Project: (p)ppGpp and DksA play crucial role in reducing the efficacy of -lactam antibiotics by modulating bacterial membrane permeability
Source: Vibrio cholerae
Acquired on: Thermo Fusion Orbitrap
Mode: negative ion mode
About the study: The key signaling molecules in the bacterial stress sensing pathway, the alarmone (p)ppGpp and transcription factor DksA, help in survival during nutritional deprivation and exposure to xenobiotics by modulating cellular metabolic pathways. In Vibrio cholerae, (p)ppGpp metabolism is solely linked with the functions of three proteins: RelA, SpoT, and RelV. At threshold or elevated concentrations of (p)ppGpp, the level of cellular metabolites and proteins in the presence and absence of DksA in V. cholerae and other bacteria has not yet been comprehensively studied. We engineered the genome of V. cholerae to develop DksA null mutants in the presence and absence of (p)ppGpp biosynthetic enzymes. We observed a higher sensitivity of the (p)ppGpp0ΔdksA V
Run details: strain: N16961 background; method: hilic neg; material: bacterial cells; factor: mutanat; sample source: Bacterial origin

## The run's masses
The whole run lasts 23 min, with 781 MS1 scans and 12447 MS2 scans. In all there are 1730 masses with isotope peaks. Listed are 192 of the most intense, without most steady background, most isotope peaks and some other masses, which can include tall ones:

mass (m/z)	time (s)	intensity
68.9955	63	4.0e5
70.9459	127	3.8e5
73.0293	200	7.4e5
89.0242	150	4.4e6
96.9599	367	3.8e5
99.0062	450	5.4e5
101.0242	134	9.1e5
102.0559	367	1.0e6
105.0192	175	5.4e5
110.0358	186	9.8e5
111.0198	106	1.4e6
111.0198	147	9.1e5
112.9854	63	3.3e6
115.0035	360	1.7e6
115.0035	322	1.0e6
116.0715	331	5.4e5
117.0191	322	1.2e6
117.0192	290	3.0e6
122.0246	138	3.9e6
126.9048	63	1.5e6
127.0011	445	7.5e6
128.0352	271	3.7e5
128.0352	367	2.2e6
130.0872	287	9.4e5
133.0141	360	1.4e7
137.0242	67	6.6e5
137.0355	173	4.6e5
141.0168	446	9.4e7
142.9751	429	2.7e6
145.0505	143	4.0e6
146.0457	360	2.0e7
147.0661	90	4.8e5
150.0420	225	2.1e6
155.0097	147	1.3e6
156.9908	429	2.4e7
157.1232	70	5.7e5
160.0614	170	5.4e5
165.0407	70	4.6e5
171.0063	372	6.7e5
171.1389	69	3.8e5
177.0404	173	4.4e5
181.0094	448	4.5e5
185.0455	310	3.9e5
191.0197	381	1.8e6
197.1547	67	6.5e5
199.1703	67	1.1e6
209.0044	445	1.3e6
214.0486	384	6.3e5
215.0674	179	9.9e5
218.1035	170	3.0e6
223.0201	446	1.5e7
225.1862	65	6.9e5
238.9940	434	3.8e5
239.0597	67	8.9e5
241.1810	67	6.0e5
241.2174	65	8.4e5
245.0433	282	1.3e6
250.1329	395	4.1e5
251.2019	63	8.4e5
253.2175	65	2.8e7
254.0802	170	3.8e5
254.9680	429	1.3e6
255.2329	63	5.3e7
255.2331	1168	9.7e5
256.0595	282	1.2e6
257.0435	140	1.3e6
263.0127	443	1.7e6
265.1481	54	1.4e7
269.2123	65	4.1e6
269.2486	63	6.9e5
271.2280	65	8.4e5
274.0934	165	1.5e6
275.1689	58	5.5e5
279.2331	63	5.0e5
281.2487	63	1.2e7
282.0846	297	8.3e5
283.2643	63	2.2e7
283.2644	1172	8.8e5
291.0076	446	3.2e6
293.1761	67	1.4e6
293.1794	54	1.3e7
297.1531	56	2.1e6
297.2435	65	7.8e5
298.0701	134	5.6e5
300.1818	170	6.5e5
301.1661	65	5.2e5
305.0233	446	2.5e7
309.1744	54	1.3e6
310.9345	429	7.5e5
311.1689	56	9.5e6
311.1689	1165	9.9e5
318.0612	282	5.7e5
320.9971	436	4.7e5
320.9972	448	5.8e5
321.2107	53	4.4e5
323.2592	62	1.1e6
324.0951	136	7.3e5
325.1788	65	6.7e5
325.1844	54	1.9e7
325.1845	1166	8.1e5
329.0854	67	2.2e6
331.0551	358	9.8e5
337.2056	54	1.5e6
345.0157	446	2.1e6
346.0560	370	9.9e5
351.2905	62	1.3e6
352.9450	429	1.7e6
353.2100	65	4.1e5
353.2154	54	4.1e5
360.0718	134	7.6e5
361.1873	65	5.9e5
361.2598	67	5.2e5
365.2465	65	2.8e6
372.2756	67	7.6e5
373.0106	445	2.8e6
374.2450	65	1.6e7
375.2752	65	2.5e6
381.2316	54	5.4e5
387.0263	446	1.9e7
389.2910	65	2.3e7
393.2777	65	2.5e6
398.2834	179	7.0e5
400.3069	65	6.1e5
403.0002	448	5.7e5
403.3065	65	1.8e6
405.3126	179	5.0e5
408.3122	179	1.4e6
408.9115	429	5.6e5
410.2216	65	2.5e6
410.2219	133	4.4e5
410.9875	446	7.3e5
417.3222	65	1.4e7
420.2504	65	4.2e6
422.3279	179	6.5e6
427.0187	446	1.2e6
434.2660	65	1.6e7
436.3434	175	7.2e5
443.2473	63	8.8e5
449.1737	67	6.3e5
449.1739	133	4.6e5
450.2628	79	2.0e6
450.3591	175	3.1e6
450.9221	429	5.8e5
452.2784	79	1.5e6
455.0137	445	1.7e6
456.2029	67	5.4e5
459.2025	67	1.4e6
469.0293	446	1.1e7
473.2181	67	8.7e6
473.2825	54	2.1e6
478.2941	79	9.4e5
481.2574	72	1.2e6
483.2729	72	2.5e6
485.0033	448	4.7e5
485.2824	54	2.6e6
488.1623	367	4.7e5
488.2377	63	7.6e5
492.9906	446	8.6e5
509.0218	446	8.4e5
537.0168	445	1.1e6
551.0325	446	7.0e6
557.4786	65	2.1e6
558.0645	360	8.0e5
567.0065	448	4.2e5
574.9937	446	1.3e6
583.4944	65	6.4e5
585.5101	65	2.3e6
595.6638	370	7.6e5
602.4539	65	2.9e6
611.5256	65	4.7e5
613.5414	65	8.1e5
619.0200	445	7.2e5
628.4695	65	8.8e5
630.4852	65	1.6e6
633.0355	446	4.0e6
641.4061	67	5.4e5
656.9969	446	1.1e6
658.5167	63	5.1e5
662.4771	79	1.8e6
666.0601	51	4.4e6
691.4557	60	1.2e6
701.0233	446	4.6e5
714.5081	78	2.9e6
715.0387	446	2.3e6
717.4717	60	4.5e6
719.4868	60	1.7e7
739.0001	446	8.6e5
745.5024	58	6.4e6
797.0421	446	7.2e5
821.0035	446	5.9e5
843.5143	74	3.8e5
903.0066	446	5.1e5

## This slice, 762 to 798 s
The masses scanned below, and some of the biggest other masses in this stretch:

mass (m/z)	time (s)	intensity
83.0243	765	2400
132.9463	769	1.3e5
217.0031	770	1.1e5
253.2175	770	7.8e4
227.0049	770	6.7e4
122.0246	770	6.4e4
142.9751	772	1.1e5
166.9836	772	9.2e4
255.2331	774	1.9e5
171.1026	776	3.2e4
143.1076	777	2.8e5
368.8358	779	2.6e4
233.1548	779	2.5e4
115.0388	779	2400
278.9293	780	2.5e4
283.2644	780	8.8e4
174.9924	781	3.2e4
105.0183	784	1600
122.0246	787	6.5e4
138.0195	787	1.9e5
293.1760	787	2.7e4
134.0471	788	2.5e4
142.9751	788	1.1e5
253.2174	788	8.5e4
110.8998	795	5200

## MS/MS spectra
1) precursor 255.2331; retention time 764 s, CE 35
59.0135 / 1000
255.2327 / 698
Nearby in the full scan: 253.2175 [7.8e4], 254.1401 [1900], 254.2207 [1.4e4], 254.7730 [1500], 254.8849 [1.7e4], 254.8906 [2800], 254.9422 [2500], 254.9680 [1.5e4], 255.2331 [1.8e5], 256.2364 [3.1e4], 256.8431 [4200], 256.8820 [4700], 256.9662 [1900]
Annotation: Ion C16H31O2-, likely [M-H]- of C16H32O2; structure open. (p = 0.73).
Peak formulas, by exact mass:
- m/z 255.2327 precursor
- m/z 59.0135 C2H3O2-
Ranked candidates for C16H32O2 [M-H]-:
- Tetradecyl acetate, CCCCCCCCCCCCCCOC(C)=O (25%)
- not listed (75%)

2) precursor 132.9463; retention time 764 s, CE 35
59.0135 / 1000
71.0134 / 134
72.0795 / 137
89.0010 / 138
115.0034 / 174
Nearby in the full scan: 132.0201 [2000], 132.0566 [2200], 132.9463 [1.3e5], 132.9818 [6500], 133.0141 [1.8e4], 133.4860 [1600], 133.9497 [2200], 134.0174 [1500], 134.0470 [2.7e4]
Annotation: No confident formula. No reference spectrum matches.

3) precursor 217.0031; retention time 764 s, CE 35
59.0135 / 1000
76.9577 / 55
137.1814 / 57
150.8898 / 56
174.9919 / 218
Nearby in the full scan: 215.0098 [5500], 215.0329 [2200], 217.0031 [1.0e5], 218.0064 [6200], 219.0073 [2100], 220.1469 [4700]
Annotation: Losses from the precursor: C2H2O to 174.9919. No confident formula. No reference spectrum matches.

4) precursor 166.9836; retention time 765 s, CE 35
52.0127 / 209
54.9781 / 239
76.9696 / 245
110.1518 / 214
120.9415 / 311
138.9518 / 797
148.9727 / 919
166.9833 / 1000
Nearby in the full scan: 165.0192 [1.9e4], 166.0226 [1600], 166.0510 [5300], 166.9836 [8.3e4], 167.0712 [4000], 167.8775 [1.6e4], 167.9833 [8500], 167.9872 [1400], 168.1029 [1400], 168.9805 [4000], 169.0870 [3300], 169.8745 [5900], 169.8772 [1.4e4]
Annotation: Reads as inorganic or metal-containing ion. (p = 0.80)

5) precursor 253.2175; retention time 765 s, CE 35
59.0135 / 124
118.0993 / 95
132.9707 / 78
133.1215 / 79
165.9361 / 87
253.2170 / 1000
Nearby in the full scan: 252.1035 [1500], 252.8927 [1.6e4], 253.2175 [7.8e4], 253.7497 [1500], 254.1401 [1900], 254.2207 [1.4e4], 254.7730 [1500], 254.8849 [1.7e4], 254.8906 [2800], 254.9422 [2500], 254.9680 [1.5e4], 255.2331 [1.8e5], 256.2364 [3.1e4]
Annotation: Ion formula probably C16H29O2-. A better scan would help confirm this.

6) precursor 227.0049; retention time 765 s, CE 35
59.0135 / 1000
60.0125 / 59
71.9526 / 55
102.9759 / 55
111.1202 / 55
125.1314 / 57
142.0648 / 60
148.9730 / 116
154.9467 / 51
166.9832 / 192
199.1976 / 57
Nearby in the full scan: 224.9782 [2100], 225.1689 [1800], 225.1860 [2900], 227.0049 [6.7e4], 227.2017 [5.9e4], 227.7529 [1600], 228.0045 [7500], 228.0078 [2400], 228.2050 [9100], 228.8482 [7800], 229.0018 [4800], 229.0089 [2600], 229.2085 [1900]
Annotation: Losses from the precursor: C2H4O2 to 166.9832. Formula candidates: C6H11O5S2- 0.14. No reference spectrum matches.

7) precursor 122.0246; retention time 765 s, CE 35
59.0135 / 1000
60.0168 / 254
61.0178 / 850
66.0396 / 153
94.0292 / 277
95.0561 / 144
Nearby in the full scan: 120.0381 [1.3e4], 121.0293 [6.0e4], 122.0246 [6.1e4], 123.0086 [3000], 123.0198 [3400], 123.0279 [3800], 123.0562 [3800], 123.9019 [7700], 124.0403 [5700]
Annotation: Ion C6H4NO2-, likely [M-H]- of C6H5NO2; structure open.

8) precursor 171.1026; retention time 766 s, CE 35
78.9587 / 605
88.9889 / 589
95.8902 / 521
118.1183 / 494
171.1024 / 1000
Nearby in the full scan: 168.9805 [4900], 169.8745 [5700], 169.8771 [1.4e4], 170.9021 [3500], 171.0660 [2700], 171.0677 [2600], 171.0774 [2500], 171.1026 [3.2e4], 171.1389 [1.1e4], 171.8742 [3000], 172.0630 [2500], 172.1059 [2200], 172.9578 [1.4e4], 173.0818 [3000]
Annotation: Ion formula probably C9H15O3-. Some main peaks are unassigned, so the spectrum may be mixed.

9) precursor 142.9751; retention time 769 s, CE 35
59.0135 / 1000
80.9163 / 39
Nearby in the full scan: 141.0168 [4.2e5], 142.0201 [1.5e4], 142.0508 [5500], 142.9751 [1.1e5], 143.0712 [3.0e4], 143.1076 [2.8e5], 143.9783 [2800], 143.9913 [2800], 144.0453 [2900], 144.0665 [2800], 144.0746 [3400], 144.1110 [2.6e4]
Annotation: Ion formula probably C2H4ClO5-. Another ion of the same compound would help confirm this. (p = 0.68) The spectrum may be mixed.

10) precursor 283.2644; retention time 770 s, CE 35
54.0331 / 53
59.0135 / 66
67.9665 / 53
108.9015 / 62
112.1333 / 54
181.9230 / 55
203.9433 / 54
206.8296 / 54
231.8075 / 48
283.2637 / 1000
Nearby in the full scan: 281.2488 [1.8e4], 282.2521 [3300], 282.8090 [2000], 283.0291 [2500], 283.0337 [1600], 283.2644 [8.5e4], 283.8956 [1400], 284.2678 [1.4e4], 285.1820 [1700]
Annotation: Composition C18H35O2-; not identified further.

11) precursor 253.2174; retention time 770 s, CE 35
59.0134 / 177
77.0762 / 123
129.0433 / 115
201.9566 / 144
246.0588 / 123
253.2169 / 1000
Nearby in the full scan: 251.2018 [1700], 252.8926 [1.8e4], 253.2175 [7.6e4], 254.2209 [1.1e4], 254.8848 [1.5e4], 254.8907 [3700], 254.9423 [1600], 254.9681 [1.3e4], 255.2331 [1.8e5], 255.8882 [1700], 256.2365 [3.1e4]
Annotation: Ion formula probably C16H29O2-.

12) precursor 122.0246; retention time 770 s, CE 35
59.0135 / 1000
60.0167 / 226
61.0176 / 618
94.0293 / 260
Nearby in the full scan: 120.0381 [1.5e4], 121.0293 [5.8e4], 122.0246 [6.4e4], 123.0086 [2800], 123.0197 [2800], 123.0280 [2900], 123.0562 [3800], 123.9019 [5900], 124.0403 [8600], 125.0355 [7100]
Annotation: Ion C6H4NO2-, likely [M-H]- of C6H5NO2; structure open.

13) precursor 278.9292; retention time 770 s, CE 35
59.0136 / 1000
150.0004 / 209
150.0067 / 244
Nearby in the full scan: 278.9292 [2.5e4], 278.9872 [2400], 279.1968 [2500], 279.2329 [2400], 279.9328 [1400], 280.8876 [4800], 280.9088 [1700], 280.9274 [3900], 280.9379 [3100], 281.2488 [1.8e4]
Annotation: Likely salt cluster ion: C4H6O8ClNaK-. A better scan would help confirm this. (p = 0.94)

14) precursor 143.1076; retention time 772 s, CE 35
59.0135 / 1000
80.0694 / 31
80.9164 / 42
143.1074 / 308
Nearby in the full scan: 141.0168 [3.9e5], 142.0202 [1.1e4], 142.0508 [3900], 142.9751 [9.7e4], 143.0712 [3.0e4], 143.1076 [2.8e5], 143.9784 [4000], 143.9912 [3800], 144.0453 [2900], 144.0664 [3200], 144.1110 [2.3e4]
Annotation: Ion C8H15O2-, likely [M-H]- of C8H16O2; structure open. (p = 0.75).
Peak formulas, by exact mass:
- m/z 143.1074 precursor
- m/z 59.0135 C2H3O2- (loss of C6H12)
Ranked candidates for C8H16O2 [M-H]-:
- Hexyl acetate, CCCCCCOC(C)=O (25%)
- not listed (75%)

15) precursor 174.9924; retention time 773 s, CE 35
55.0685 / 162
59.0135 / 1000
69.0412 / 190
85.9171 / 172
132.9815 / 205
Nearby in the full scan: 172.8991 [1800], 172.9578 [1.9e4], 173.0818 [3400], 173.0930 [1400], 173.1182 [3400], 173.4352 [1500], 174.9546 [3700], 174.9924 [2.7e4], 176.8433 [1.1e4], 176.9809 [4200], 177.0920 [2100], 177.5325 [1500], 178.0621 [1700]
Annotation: Losses from the precursor: C2H2O to 132.9815. No confident formula. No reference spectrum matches.

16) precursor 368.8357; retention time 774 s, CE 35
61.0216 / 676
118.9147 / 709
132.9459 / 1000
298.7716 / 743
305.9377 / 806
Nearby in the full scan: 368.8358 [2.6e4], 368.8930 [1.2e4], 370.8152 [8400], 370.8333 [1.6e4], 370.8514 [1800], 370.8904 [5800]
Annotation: Reads as inorganic or metal-containing ion. (p = 0.65)

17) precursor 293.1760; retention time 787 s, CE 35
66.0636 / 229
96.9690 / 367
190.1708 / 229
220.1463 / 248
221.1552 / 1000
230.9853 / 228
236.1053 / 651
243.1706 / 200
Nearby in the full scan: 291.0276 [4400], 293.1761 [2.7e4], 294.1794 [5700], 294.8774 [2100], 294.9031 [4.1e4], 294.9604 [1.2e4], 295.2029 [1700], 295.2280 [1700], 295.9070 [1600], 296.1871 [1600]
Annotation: Composition C17H25O4-; not identified further. A better scan would help confirm this.

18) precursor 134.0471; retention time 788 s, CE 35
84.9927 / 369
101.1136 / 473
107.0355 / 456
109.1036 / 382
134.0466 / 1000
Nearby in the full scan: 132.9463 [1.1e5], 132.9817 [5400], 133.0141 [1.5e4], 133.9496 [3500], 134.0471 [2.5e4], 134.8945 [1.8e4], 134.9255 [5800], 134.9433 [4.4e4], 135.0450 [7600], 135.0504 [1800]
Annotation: Ion formula probably C5H4N5-. A better scan would help confirm this.

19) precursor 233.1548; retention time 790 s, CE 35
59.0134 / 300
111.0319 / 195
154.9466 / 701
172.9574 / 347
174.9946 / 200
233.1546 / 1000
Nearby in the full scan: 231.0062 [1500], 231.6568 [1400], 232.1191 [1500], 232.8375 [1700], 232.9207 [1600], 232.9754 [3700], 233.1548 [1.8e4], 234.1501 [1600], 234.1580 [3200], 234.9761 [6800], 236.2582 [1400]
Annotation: Ion formula probably C15H21O2-. A better scan would help confirm this. Some main peaks are unassigned, so the spectrum may be mixed.

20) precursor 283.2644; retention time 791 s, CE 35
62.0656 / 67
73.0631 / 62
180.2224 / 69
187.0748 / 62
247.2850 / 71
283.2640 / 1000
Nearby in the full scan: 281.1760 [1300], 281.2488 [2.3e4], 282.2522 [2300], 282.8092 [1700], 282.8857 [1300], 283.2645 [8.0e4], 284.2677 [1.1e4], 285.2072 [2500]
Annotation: Ion formula probably C18H35O2-.

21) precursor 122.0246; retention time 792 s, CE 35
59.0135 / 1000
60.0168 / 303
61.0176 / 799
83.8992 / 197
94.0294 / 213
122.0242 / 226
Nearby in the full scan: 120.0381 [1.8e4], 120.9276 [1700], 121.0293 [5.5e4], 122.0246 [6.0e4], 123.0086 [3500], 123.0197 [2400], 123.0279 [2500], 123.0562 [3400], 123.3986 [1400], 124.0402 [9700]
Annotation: Ion C6H4NO2-, likely [M-H]- of C6H5NO2; structure open.

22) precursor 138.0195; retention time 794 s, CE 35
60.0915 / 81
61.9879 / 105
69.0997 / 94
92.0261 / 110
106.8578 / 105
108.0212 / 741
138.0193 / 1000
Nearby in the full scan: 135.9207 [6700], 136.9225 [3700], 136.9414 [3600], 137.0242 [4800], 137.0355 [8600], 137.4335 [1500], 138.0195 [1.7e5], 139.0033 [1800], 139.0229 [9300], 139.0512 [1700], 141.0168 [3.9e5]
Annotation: Composition C6H4NO3-; not identified further.

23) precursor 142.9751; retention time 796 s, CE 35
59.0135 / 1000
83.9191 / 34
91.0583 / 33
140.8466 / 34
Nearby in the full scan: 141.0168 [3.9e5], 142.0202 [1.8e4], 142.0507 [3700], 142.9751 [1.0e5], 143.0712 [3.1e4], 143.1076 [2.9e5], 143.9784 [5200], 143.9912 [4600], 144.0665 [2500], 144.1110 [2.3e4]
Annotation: Ion formula probably C2H4ClO5-. Another ion of the same compound would help confirm this. (p = 0.77) The spectrum may be mixed.

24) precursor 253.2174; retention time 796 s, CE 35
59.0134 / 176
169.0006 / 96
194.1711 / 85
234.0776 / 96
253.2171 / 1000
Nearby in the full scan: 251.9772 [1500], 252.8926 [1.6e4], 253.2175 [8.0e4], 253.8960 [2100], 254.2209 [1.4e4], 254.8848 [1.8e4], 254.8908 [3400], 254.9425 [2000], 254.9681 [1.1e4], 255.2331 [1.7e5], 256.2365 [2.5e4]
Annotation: Ion formula probably C16H29O2-.

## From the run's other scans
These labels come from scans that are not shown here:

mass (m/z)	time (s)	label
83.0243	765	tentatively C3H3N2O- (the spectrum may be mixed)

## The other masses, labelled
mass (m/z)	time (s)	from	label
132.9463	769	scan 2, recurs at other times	no label (perhaps background, or a peak's tail)
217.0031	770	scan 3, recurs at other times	no label (perhaps background, or a peak's tail)
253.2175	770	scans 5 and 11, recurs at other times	tentatively C16H29O2- (perhaps background, or a peak's tail)
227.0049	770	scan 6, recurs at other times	no label (perhaps background, or a peak's tail)
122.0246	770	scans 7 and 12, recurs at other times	probably C6H5NO2 [M-H]- (perhaps background, or a peak's tail)
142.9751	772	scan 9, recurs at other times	tentatively C2H4ClO5- (the spectrum may be mixed) (perhaps background, or a peak's tail)
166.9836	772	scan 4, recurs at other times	probably an inorganic or metal-containing ion (perhaps background, or a peak's tail)
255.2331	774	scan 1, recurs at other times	probably C16H32O2 [M-H]- (perhaps background, or a peak's tail)
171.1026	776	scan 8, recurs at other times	tentatively C9H15O3- (the spectrum may be mixed) (perhaps background, or a peak's tail)
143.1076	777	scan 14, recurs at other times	probably C8H16O2 [M-H]- (perhaps background, or a peak's tail)
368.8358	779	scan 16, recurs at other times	probably an inorganic or metal-containing ion (perhaps background, or a peak's tail)
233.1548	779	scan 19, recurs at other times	tentatively C15H21O2- (the spectrum may be mixed) (perhaps background, or a peak's tail)
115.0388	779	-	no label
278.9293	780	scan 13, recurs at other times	probably a salt cluster ion (perhaps background, or a peak's tail)
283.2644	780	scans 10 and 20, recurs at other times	probably C18H35O2- (perhaps background, or a peak's tail)
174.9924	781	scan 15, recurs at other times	no label (perhaps background, or a peak's tail)
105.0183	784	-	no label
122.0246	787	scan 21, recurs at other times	probably C6H5NO2 [M-H]- (perhaps background, or a peak's tail)
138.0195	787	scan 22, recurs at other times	probably C6H4NO3- (perhaps background, or a peak's tail)
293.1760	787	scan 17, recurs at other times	probably C17H25O4- (perhaps background, or a peak's tail)
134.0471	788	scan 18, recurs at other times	tentatively C5H4N5- (perhaps background, or a peak's tail)
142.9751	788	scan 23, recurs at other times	tentatively C2H4ClO5- (the spectrum may be mixed) (perhaps background, or a peak's tail)
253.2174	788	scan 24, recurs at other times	tentatively C16H29O2- (perhaps background, or a peak's tail)
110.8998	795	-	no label